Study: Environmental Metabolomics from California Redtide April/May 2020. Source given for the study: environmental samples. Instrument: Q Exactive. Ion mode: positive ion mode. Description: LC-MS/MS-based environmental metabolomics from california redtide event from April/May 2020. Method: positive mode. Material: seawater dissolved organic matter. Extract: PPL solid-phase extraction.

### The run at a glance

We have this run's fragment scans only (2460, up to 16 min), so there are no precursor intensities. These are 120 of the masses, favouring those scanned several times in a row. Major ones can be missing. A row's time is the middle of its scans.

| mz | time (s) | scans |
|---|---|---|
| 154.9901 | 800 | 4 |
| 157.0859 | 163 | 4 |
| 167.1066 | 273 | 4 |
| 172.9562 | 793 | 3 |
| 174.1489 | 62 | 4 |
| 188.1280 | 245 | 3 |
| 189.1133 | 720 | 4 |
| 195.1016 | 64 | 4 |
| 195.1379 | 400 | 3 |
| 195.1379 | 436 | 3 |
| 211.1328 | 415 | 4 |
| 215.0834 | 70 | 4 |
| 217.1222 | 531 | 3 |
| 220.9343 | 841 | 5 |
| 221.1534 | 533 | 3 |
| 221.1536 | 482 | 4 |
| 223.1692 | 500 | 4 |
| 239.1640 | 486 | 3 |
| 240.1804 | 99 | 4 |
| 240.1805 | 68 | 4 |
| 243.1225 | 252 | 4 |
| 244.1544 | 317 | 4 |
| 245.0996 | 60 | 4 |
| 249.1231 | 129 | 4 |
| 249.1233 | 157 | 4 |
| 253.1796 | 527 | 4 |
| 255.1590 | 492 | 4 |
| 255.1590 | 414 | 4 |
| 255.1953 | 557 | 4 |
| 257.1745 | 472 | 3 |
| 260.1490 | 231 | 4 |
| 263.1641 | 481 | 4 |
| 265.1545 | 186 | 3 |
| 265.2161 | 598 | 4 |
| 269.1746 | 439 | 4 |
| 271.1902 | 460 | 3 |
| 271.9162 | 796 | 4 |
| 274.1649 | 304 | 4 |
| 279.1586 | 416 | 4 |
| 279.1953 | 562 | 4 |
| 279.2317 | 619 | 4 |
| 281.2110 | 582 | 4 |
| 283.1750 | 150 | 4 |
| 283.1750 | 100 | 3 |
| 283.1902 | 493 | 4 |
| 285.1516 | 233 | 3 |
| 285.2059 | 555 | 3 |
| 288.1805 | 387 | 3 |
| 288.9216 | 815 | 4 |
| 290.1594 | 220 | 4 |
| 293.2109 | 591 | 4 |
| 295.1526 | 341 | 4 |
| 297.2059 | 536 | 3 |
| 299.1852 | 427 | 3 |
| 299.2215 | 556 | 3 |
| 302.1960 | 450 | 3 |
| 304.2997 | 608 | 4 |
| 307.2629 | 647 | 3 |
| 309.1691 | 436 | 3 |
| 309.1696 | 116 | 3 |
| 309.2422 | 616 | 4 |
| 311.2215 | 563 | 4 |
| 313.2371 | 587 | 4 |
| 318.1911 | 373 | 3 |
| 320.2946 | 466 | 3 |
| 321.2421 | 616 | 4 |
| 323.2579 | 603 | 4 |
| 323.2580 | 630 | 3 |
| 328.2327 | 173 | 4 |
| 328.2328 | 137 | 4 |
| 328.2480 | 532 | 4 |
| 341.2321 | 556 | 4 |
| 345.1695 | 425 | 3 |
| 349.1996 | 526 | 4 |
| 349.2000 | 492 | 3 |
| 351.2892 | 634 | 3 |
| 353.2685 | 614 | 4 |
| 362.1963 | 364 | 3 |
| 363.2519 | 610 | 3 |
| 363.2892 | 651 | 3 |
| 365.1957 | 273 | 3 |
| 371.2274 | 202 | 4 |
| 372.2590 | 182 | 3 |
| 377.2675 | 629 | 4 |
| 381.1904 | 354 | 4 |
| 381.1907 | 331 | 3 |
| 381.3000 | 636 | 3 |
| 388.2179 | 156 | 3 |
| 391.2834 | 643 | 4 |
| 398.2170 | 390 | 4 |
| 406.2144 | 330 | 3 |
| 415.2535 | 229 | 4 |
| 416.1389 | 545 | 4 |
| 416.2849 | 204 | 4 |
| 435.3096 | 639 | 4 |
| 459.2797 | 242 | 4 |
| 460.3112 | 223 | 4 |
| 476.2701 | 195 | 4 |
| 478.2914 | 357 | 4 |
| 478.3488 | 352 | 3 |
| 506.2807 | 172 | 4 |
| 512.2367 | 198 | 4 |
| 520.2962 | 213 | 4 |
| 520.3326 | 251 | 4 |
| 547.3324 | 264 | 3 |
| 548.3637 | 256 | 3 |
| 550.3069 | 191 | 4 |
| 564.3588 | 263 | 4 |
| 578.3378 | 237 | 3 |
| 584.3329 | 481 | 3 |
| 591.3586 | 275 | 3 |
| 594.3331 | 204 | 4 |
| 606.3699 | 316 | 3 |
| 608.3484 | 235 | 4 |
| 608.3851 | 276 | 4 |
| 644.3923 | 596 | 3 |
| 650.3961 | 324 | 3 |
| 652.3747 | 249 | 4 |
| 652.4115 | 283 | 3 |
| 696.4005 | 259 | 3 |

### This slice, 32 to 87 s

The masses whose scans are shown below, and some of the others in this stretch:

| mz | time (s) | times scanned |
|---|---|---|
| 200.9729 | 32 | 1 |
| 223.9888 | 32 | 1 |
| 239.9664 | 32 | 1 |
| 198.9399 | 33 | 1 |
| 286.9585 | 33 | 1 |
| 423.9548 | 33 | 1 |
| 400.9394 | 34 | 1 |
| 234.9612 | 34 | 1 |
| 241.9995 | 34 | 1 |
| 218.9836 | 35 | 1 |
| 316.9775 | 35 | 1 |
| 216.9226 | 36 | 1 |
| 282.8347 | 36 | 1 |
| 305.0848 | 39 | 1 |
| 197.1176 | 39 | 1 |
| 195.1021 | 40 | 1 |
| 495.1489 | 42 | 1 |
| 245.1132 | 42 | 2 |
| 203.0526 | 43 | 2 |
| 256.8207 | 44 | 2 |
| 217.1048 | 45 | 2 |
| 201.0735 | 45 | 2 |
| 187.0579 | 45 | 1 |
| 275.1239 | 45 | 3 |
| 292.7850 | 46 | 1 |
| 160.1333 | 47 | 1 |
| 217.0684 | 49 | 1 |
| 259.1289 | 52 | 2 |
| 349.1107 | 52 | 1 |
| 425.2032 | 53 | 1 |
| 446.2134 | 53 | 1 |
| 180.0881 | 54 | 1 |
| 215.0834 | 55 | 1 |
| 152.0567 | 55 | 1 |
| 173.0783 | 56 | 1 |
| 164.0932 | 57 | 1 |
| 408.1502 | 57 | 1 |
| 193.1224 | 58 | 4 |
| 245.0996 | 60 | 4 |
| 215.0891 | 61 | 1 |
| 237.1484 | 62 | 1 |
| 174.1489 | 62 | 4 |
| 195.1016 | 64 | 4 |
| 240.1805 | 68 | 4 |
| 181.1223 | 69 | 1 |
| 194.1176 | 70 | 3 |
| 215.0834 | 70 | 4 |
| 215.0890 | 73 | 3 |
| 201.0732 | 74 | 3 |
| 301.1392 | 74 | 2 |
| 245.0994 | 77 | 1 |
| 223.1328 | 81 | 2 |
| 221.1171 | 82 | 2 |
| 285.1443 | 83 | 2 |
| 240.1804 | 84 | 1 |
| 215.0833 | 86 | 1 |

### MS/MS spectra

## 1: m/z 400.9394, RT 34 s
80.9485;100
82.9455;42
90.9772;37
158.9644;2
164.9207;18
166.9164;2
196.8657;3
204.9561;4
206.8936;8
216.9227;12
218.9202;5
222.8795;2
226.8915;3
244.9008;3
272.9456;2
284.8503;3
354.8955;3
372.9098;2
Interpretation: Likely inorganic or metal-containing ion. Estimated probability 0.80.

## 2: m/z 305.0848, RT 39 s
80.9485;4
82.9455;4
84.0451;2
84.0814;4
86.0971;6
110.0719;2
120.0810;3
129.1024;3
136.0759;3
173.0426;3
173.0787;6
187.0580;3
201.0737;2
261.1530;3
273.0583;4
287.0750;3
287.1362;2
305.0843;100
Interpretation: Mass differences fit H2O to 287.0750, C5H8O4 to 173.0426. Fragments with one fitting formula: 110.0719 C5H8N3+, 86.0971 C5H12N+, 84.0814 C5H10N+, 84.0451 C4H6NO+. Commonly read as 110.0719 (histidine immonium), 86.0971 (leucine or isoleucine immonium), 84.0814 (lysine or pipecolate immonium), though other structures fit.

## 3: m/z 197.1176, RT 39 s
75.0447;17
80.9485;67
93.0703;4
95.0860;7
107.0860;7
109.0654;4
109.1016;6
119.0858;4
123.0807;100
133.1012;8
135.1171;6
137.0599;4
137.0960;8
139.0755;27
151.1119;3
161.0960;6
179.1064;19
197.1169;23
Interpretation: Ion formula C11H17O3+; adduct and structure open. Estimated probability 0.98.
Peak assignments: 75.0447 = C3H7O2+; 95.0860 = C7H11+; 107.0860 = C8H11+ (C3H6O3 lost); 109.1016 = C8H13+ (C3H4O3 lost); 139.0755 = C8H11O2+ (C3H6O lost); 161.0960 = C11H13O+ (2 H2O lost); 179.1064 = C11H15O2+ (H2O lost); 197.1169 = C11H17O3+ (precursor)

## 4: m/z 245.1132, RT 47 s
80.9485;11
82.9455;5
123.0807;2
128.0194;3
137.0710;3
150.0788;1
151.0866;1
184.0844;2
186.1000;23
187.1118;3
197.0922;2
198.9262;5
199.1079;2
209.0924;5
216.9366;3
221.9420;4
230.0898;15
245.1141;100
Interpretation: [M+H]+ of C10H16N2O5, probably Palythine, COC1=C(NCC(=O)O)CC(O)(CO)CC1=N. Estimated probability 0.74. Class: Carboxylic acids and derivatives.
Structure candidates for C10H16N2O5 [M+H]+, most likely first: 74% Palythine, COC1=C(NCC(=O)O)CC(O)(CO)CC1=N; 26% none of these
Peak assignments: 137.0710 = C7H9N2O+; 151.0866 = C8H11N2O+ (C2H6O4 lost); 197.0922 = C9H13N2O3+ (CH4O2 lost); 199.1079 = C9H15N2O3+ (CH2O2 lost); 209.0924 = C10H13N2O3+ (2 H2O lost); 230.0898 = C9H14N2O5+•; 245.1141 = C10H17N2O5+ (precursor)

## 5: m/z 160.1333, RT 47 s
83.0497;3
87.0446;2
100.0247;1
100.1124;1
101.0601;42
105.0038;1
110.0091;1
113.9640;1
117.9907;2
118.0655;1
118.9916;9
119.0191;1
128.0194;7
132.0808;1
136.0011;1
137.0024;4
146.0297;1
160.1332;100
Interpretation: Ion formula C8H18NO2+; adduct and structure open. Estimated probability 0.97.
Peak assignments: 83.0497 = C5H7O+; 87.0446 = C4H7O2+ (C4H11N lost); 101.0601 = C5H9O2+ (C3H9N lost); 160.1332 = C8H18NO2+ (precursor)

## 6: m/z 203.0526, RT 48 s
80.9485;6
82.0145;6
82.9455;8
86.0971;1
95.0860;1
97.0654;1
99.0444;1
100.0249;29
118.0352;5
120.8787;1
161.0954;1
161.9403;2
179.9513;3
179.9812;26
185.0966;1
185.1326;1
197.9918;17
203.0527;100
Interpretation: Ion formula probably C6H12NaO6+. A better scan would help confirm this.

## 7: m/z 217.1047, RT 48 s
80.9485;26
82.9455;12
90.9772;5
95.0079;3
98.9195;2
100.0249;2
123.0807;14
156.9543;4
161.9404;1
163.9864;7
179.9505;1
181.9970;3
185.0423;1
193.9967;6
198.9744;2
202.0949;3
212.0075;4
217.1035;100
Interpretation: Likely inorganic or metal-containing ion. A better scan would help confirm this. Estimated probability 0.78.

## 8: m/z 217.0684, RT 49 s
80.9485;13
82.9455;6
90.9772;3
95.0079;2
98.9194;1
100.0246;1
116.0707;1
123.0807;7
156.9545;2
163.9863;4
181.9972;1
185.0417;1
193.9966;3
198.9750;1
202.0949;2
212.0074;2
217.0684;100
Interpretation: Ion formula probably C7H14NaO6+. A better scan would help confirm this.

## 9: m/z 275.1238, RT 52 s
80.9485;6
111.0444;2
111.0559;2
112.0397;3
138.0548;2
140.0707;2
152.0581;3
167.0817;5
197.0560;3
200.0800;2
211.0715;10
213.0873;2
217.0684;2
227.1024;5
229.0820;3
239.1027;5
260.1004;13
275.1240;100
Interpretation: C11H19N2O6+; most likely C11H18N2O6 as [M+H]+. No structure assigned. Estimated probability 0.88. Class: Carboxylic acids and derivatives. A better scan would help confirm this.
Structure candidates for C11H18N2O6 [M+H]+, most likely first: 25% Palythine-serine, COC1=C(NC(CO)C(=O)O)CC(O)(CO)CC1=N; 3% COC1=C(NCO)CC(O)(CO)CC1=NCC(=O)O (in silico); 72% none of these
Peak assignments: 111.0444 = C6H7O2+; 111.0559 = C5H7N2O+; 112.0397 = C5H6NO2+; 138.0548 = C7H8NO2+; 140.0707 = C7H10NO2+; 152.0581 = C7H8N2O2+•; 167.0817 = C8H11N2O2+; 197.0560 = C8H9N2O4+; 200.0800 = C8H12N2O4+•; 211.0715 = C9H11N2O4+; 213.0873 = C9H13N2O4+ (C2H6O2 lost); 227.1024 = C10H15N2O4+ (CH4O2 lost); 229.0820 = C9H13N2O5+ (C2H6O lost); 239.1027 = C11H15N2O4+ (2 H2O lost); 260.1004 = C10H16N2O6+•; 275.1240 = C11H19N2O6+ (precursor)

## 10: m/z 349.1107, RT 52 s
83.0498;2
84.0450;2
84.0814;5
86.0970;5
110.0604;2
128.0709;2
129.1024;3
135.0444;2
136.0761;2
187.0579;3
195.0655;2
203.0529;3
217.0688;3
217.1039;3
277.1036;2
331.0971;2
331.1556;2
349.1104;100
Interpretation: Mass differences fit C5H8O4 to 217.0688, C6H10O4 to 203.0529, C6H10O5 to 187.0579. Fragments with one fitting formula: 136.0761 C8H10NO+, 129.1024 C6H13N2O+, 128.0709 C6H10NO2+, 110.0604 C6H8NO+, 86.0970 C5H12N+, 84.0814 C5H10N+, 84.0450 C4H6NO+, 83.0498 C5H7O+. Commonly read as 136.0761 (tyrosine immonium), 86.0970 (leucine or isoleucine immonium), 84.0814 (lysine or pipecolate immonium), though other structures fit.

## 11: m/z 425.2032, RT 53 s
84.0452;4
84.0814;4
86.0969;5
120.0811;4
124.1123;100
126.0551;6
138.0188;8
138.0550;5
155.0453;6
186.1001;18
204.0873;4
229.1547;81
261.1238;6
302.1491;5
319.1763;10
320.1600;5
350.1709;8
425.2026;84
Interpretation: Formula candidates: C19H29N4O7+, score 0.86. Top candidate: [M+H]+ of C19H28N4O7. Assuming C19H29N4O7+: assigned ions: 261.1238 C14H17N2O3+, 229.1547 C11H21N2O3+, 204.0873 C8H14NO5+, 155.0453 C6H7N2O3+, 138.0550 C7H8NO2+, 138.0188 C6H4NO3+, 126.0551 C6H8NO2+, 124.1123 C8H14N+, 86.0969 C5H12N+, 84.0452 C4H6NO+.

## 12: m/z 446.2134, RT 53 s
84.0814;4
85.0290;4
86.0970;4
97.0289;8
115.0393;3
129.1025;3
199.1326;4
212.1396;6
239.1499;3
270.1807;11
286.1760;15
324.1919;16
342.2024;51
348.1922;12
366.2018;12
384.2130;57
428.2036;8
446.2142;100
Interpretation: Mass differences fit H2O to 428.2036. Formula candidates: C19H32N3O9+, score 0.65. Top candidate: [M+H]+ of C19H31N3O9. Assuming C19H32N3O9+: peaks explained: 428.2036 C19H30N3O8+, 384.2130 C18H30N3O6+, 348.1922 C18H26N3O4+, 342.2024 C16H28N3O5+, 324.1919 C16H26N3O4+, 286.1760 C13H24N3O4+, 239.1499 C10H23O6+, 212.1396 C10H18N3O2+, 199.1326 C11H19O3+, 129.1025 C6H13N2O+, 115.0393 C5H7O3+, 97.0289 C5H5O2+, 86.0970 C5H12N+, 85.0290 C4H5O2+, 84.0814 C5H10N+.

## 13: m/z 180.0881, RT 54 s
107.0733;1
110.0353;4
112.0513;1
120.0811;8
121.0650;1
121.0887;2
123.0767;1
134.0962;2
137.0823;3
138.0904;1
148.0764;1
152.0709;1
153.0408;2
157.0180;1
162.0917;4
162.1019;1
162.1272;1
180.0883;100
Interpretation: C7H10N5O+; most likely C7H9N5O as [M+H]+. No structure assigned.

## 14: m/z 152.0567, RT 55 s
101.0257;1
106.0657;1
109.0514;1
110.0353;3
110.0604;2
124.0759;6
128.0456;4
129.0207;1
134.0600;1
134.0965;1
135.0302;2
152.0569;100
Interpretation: Ion formula C5H6N5O+; adduct and structure open.

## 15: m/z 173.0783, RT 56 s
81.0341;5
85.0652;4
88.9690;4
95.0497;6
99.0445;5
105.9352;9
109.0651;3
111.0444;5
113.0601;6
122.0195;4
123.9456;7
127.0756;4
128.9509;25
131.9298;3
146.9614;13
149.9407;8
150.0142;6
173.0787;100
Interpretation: Ion formula probably C6H14NaO4+.

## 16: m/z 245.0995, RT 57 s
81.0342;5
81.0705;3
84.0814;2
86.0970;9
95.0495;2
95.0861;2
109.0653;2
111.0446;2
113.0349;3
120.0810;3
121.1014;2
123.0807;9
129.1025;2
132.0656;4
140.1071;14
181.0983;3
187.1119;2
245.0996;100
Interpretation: Fragments with one fitting formula: 140.1071 C8H14NO+, 129.1025 C6H13N2O+, 120.0810 C8H10N+, 113.0349 C4H5N2O2+, 109.0653 C7H9O+, 95.0861 C7H11+, 95.0495 C6H7O+, 86.0970 C5H12N+, 84.0814 C5H10N+, 81.0705 C6H9+. Commonly read as 120.0810 (phenylalanine immonium), 86.0970 (leucine or isoleucine immonium), 84.0814 (lysine or pipecolate immonium), though other structures fit.

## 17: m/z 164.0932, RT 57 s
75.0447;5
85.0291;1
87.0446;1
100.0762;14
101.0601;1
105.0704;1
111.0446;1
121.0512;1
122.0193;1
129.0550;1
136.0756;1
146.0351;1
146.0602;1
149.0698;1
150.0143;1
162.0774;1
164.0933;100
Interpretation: Fragments with one fitting formula: 162.0774 C7H8N5+, 121.0512 C5H5N4+, 101.0601 C5H9O2+, 100.0762 C5H10NO+, 87.0446 C4H7O2+, 75.0447 C3H7O2+.

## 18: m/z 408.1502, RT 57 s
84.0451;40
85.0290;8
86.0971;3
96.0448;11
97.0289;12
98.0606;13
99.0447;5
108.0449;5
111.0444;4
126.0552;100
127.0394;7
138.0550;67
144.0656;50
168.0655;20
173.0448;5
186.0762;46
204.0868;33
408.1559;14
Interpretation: Ion formula C16H26NO11+; adduct and structure open. Estimated probability 0.99. Class: Organooxygen compounds.
Structure candidates for C16H27NO12 [M+H-H2O]+, most likely first: 10% COC1OC(CO)C(O)C(OC2OC(C(=O)O)C(OC)C(O)C2O)C1NC(C)=O; 90% none of these
Peak assignments: 84.0451 = C4H6NO+; 85.0290 = C4H5O2+; 96.0448 = C5H6NO+; 97.0289 = C5H5O2+; 98.0606 = C5H8NO+; 99.0447 = C5H7O2+; 108.0449 = C6H6NO+; 111.0444 = C6H7O2+; 126.0552 = C6H8NO2+; 127.0394 = C6H7O3+; 138.0550 = C7H8NO2+; 144.0656 = C6H10NO3+; 168.0655 = C8H10NO3+; 173.0448 = C7H9O5+; 186.0762 = C8H12NO4+; 204.0868 = C8H14NO5+; 408.1559 = C16H26NO11+ (precursor)

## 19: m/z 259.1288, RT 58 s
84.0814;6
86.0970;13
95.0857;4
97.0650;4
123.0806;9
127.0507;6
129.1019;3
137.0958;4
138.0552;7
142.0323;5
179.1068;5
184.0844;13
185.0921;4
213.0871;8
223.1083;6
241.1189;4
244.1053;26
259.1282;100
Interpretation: C11H19N2O5+; most likely C11H18N2O5 as [M+H]+. No structure assigned. A better scan would help confirm this. Estimated probability 0.93.
Structure candidates for C11H18N2O5 [M+H]+, most likely first: 26% aplysiapalythine C, CN=C1CC(O)(CO)CC(NCC(=O)O)=C1OC; 6% COC1=C(NC=C(O)CO)CC(O)(CO)CC1=N (in silico); 68% none of these
Peak assignments: 84.0814 = C5H10N+; 86.0970 = C5H12N+; 95.0857 = C7H11+; 97.0650 = C6H9O+; 127.0507 = C5H7N2O2+; 129.1019 = C6H13N2O+; 138.0552 = C7H8NO2+; 184.0844 = C8H12N2O3+•; 185.0921 = C8H13N2O3+ (C3H6O2 lost); 213.0871 = C9H13N2O4+ (C2H6O lost); 223.1083 = C11H15N2O3+ (2 H2O lost); 241.1189 = C11H17N2O4+ (H2O lost); 244.1053 = C10H16N2O5+•; 259.1282 = C11H19N2O5+ (precursor)

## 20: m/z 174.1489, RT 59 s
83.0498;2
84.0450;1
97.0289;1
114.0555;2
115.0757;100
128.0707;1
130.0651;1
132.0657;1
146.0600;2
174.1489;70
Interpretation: Ion formula C9H20NO2+; adduct and structure open. Estimated probability 1.00.
Structure candidates for C9H20NO2 [M]+, most likely first: 17% [(2R)-2-hydroxy-4-oxohexyl]-trimethylazanium, CCC(=O)CC(O)C[N+](C)(C)C; 5% Butyrylcholine, CCCC(=O)OCC[N+](C)(C)C; 78% none of these
Peak assignments: 115.0757 = C6H11O2+ (C3H9N lost); 174.1489 = C9H20NO2+ (precursor)

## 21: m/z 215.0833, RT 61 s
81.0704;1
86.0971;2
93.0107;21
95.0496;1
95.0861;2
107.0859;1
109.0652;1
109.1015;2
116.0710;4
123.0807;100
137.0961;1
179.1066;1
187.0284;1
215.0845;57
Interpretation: Formula candidates: C11H16ClO2+, score 0.46.

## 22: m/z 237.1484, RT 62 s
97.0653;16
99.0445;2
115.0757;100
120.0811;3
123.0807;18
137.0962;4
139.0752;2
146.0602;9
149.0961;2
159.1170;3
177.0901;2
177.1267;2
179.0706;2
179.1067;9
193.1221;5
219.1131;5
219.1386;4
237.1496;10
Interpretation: Ion formula C14H21O3+; adduct and structure open. Estimated probability 1.00.
Peak assignments: 97.0653 = C6H9O+; 115.0757 = C6H11O2+; 179.1067 = C11H15O2+ (C3H6O lost); 193.1221 = C12H17O2+ (C2H4O lost); 237.1496 = C14H21O3+ (precursor)

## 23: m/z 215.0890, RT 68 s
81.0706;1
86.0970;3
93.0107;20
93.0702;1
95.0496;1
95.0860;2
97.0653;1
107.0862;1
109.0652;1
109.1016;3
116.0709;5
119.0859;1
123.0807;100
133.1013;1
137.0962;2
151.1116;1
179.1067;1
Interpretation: Formula candidates: C8H16NaO5+, score 0.18.

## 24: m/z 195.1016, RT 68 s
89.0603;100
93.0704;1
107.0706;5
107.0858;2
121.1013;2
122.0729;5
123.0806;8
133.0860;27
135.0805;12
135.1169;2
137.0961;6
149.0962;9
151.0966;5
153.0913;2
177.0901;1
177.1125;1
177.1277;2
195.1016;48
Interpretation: Ion formula C11H15O3+; adduct and structure open. Estimated probability 1.00.
Peak assignments: 107.0706 = C4H11O3+ (C7H4 lost); 195.1016 = C11H15O3+ (precursor)

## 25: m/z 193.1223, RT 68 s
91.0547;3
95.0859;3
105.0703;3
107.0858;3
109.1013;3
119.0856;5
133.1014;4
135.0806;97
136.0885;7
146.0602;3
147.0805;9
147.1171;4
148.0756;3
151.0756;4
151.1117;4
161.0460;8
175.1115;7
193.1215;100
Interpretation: Ion formula C12H17O2+; adduct and structure open. Estimated probability 0.99.
Peak assignments: 119.0856 = C9H11+ (C3H6O2 lost); 147.0805 = C10H11O+ (C2H6O lost); 175.1115 = C12H15O+ (H2O lost); 193.1215 = C12H17O2+ (precursor)

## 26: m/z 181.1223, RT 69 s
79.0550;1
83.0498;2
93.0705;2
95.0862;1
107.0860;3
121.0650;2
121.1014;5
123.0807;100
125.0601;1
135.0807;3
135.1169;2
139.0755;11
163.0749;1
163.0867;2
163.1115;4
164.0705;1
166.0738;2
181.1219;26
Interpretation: Ion formula C11H17O2+; adduct and structure open. Estimated probability 1.00.
Peak assignments: 139.0755 = C8H11O2+ (C3H6 lost); 181.1219 = C11H17O2+ (precursor)

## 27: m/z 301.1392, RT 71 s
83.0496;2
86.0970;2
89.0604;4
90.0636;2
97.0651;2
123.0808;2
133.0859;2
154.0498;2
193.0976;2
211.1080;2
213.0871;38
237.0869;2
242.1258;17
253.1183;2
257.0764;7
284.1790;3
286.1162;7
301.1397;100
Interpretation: C13H21N2O6+; most likely C13H20N2O6 as [M+H]+. No structure assigned. Estimated probability 0.94. Class: Carboxylic acids and derivatives.
Structure candidates for C13H20N2O6 [M+H]+, most likely first: 8% COC1=C(NC=CCO)CC(O)(CO)CC1=NCC(=O)O (in silico); 3% CC=CNC1=C(OC)C(=NCC(=O)O)C(O)C(O)(CO)C1 (in silico); 89% none of these
Peak assignments: 83.0496 = C5H7O+; 86.0970 = C5H12N+; 89.0604 = C4H9O2+; 97.0651 = C6H9O+; 154.0498 = C7H8NO3+; 193.0976 = C10H13N2O2+; 211.1080 = C10H15N2O3+ (C3H6O3 lost); 213.0871 = C9H13N2O4+ (C4H8O2 lost); 237.0869 = C11H13N2O4+; 242.1258 = C11H18N2O4+•; 253.1183 = C12H17N2O4+ (CH4O2 lost); 286.1162 = C12H18N2O6+•; 301.1397 = C13H21N2O6+ (precursor)

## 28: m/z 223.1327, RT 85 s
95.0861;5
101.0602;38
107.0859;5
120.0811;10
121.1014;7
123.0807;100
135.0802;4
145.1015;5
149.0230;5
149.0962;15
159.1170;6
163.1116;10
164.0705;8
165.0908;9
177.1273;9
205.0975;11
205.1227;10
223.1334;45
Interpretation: Ion formula C13H19O3+; adduct and structure open. Estimated probability 1.00.
Peak assignments: 95.0861 = C7H11+; 101.0602 = C5H9O2+; 107.0859 = C8H11+; 159.1170 = C12H15+ (CH2O2 + H2O lost); 163.1116 = C11H15O+ (C2H4O2 lost); 165.0908 = C10H13O2+ (C3H6O lost); 177.1273 = C12H17O+ (CH2O2 lost); 205.1227 = C13H17O2+ (H2O lost); 223.1334 = C13H19O3+ (precursor)

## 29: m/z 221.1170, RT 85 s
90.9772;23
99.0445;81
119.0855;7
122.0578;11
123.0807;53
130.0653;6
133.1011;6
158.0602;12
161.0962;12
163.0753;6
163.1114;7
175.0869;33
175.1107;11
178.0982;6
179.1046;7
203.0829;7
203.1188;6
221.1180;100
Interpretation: C13H17O3+; most likely C13H16O3 as [M+H]+. No structure assigned. Estimated probability 0.90.
Structure candidates for C13H16O3 [M+H]+, most likely first: 11% CCc1ccccc1OC(=O)CCC(C)=O (in silico); 89% none of these
Peak assignments: 99.0445 = C5H7O2+; 119.0855 = C9H11+; 161.0962 = C11H13O+ (C2H4O2 lost); 163.0753 = C10H11O2+ (C3H6O lost); 163.1114 = C11H15O+ (C2H2O2 lost); 221.1180 = C13H17O3+ (precursor)

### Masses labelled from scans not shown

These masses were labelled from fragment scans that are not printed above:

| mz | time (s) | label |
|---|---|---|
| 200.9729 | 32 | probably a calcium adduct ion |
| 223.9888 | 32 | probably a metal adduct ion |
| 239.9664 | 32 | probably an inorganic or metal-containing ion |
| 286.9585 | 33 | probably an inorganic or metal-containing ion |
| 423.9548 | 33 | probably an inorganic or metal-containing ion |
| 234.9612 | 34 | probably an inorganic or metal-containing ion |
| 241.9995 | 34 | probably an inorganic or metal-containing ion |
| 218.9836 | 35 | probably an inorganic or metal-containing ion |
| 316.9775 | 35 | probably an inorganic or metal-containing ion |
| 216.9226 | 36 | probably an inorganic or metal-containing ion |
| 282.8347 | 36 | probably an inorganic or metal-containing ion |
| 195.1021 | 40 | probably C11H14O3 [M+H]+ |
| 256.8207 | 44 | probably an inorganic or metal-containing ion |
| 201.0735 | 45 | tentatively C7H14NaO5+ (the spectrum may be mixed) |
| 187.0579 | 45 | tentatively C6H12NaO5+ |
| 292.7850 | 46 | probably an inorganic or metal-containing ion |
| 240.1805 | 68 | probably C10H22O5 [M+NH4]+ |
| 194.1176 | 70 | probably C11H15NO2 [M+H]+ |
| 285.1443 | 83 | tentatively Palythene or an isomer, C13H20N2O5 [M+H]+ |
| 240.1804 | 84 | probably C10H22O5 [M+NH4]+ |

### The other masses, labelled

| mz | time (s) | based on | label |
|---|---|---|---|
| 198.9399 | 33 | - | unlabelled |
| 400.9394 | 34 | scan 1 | probably an inorganic or metal-containing ion |
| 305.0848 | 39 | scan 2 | unlabelled |
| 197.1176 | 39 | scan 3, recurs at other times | C11H17O3+ (perhaps background, or a peak's tail) |
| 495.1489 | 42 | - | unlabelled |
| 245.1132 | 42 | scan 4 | likely Palythine, C10H16N2O5 [M+H]+ |
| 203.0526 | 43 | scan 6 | tentatively C6H12NaO6+ |
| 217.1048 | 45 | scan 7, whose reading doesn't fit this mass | unlabelled |
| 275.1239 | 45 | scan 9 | probably C11H18N2O6 [M+H]+ |
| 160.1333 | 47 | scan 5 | C8H18NO2+ |
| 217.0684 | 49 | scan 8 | tentatively C7H14NaO6+ |
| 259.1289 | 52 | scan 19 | probably C11H18N2O5 [M+H]+ |
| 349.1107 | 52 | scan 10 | unlabelled |
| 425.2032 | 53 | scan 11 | unlabelled |
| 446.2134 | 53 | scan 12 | unlabelled |
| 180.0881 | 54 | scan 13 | probably C7H9N5O [M+H]+ |
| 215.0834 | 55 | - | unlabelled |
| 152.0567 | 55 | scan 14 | probably C5H6N5O+ |
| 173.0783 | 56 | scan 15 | tentatively C6H14NaO4+ |
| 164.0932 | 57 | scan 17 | unlabelled |
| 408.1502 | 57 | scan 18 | C16H26NO11+ |
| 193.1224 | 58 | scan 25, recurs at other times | C12H17O2+ (perhaps background, or a peak's tail) |
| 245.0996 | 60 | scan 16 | unlabelled |
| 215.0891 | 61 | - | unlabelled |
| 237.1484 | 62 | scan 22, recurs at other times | C14H21O3+ (perhaps background, or a peak's tail) |
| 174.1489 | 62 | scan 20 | C9H20NO2+ |
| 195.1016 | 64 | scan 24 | C11H15O3+ |
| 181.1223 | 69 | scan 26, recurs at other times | C11H17O2+ (perhaps background, or a peak's tail) |
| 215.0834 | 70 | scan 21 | unlabelled |
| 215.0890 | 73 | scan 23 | unlabelled |
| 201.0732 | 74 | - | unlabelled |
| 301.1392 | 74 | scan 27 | probably C13H20N2O6 [M+H]+ |
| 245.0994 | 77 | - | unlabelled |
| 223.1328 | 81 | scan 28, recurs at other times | C13H19O3+ (perhaps background, or a peak's tail) |
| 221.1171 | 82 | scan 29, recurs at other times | probably C13H16O3 [M+H]+ (perhaps background, or a peak's tail) |
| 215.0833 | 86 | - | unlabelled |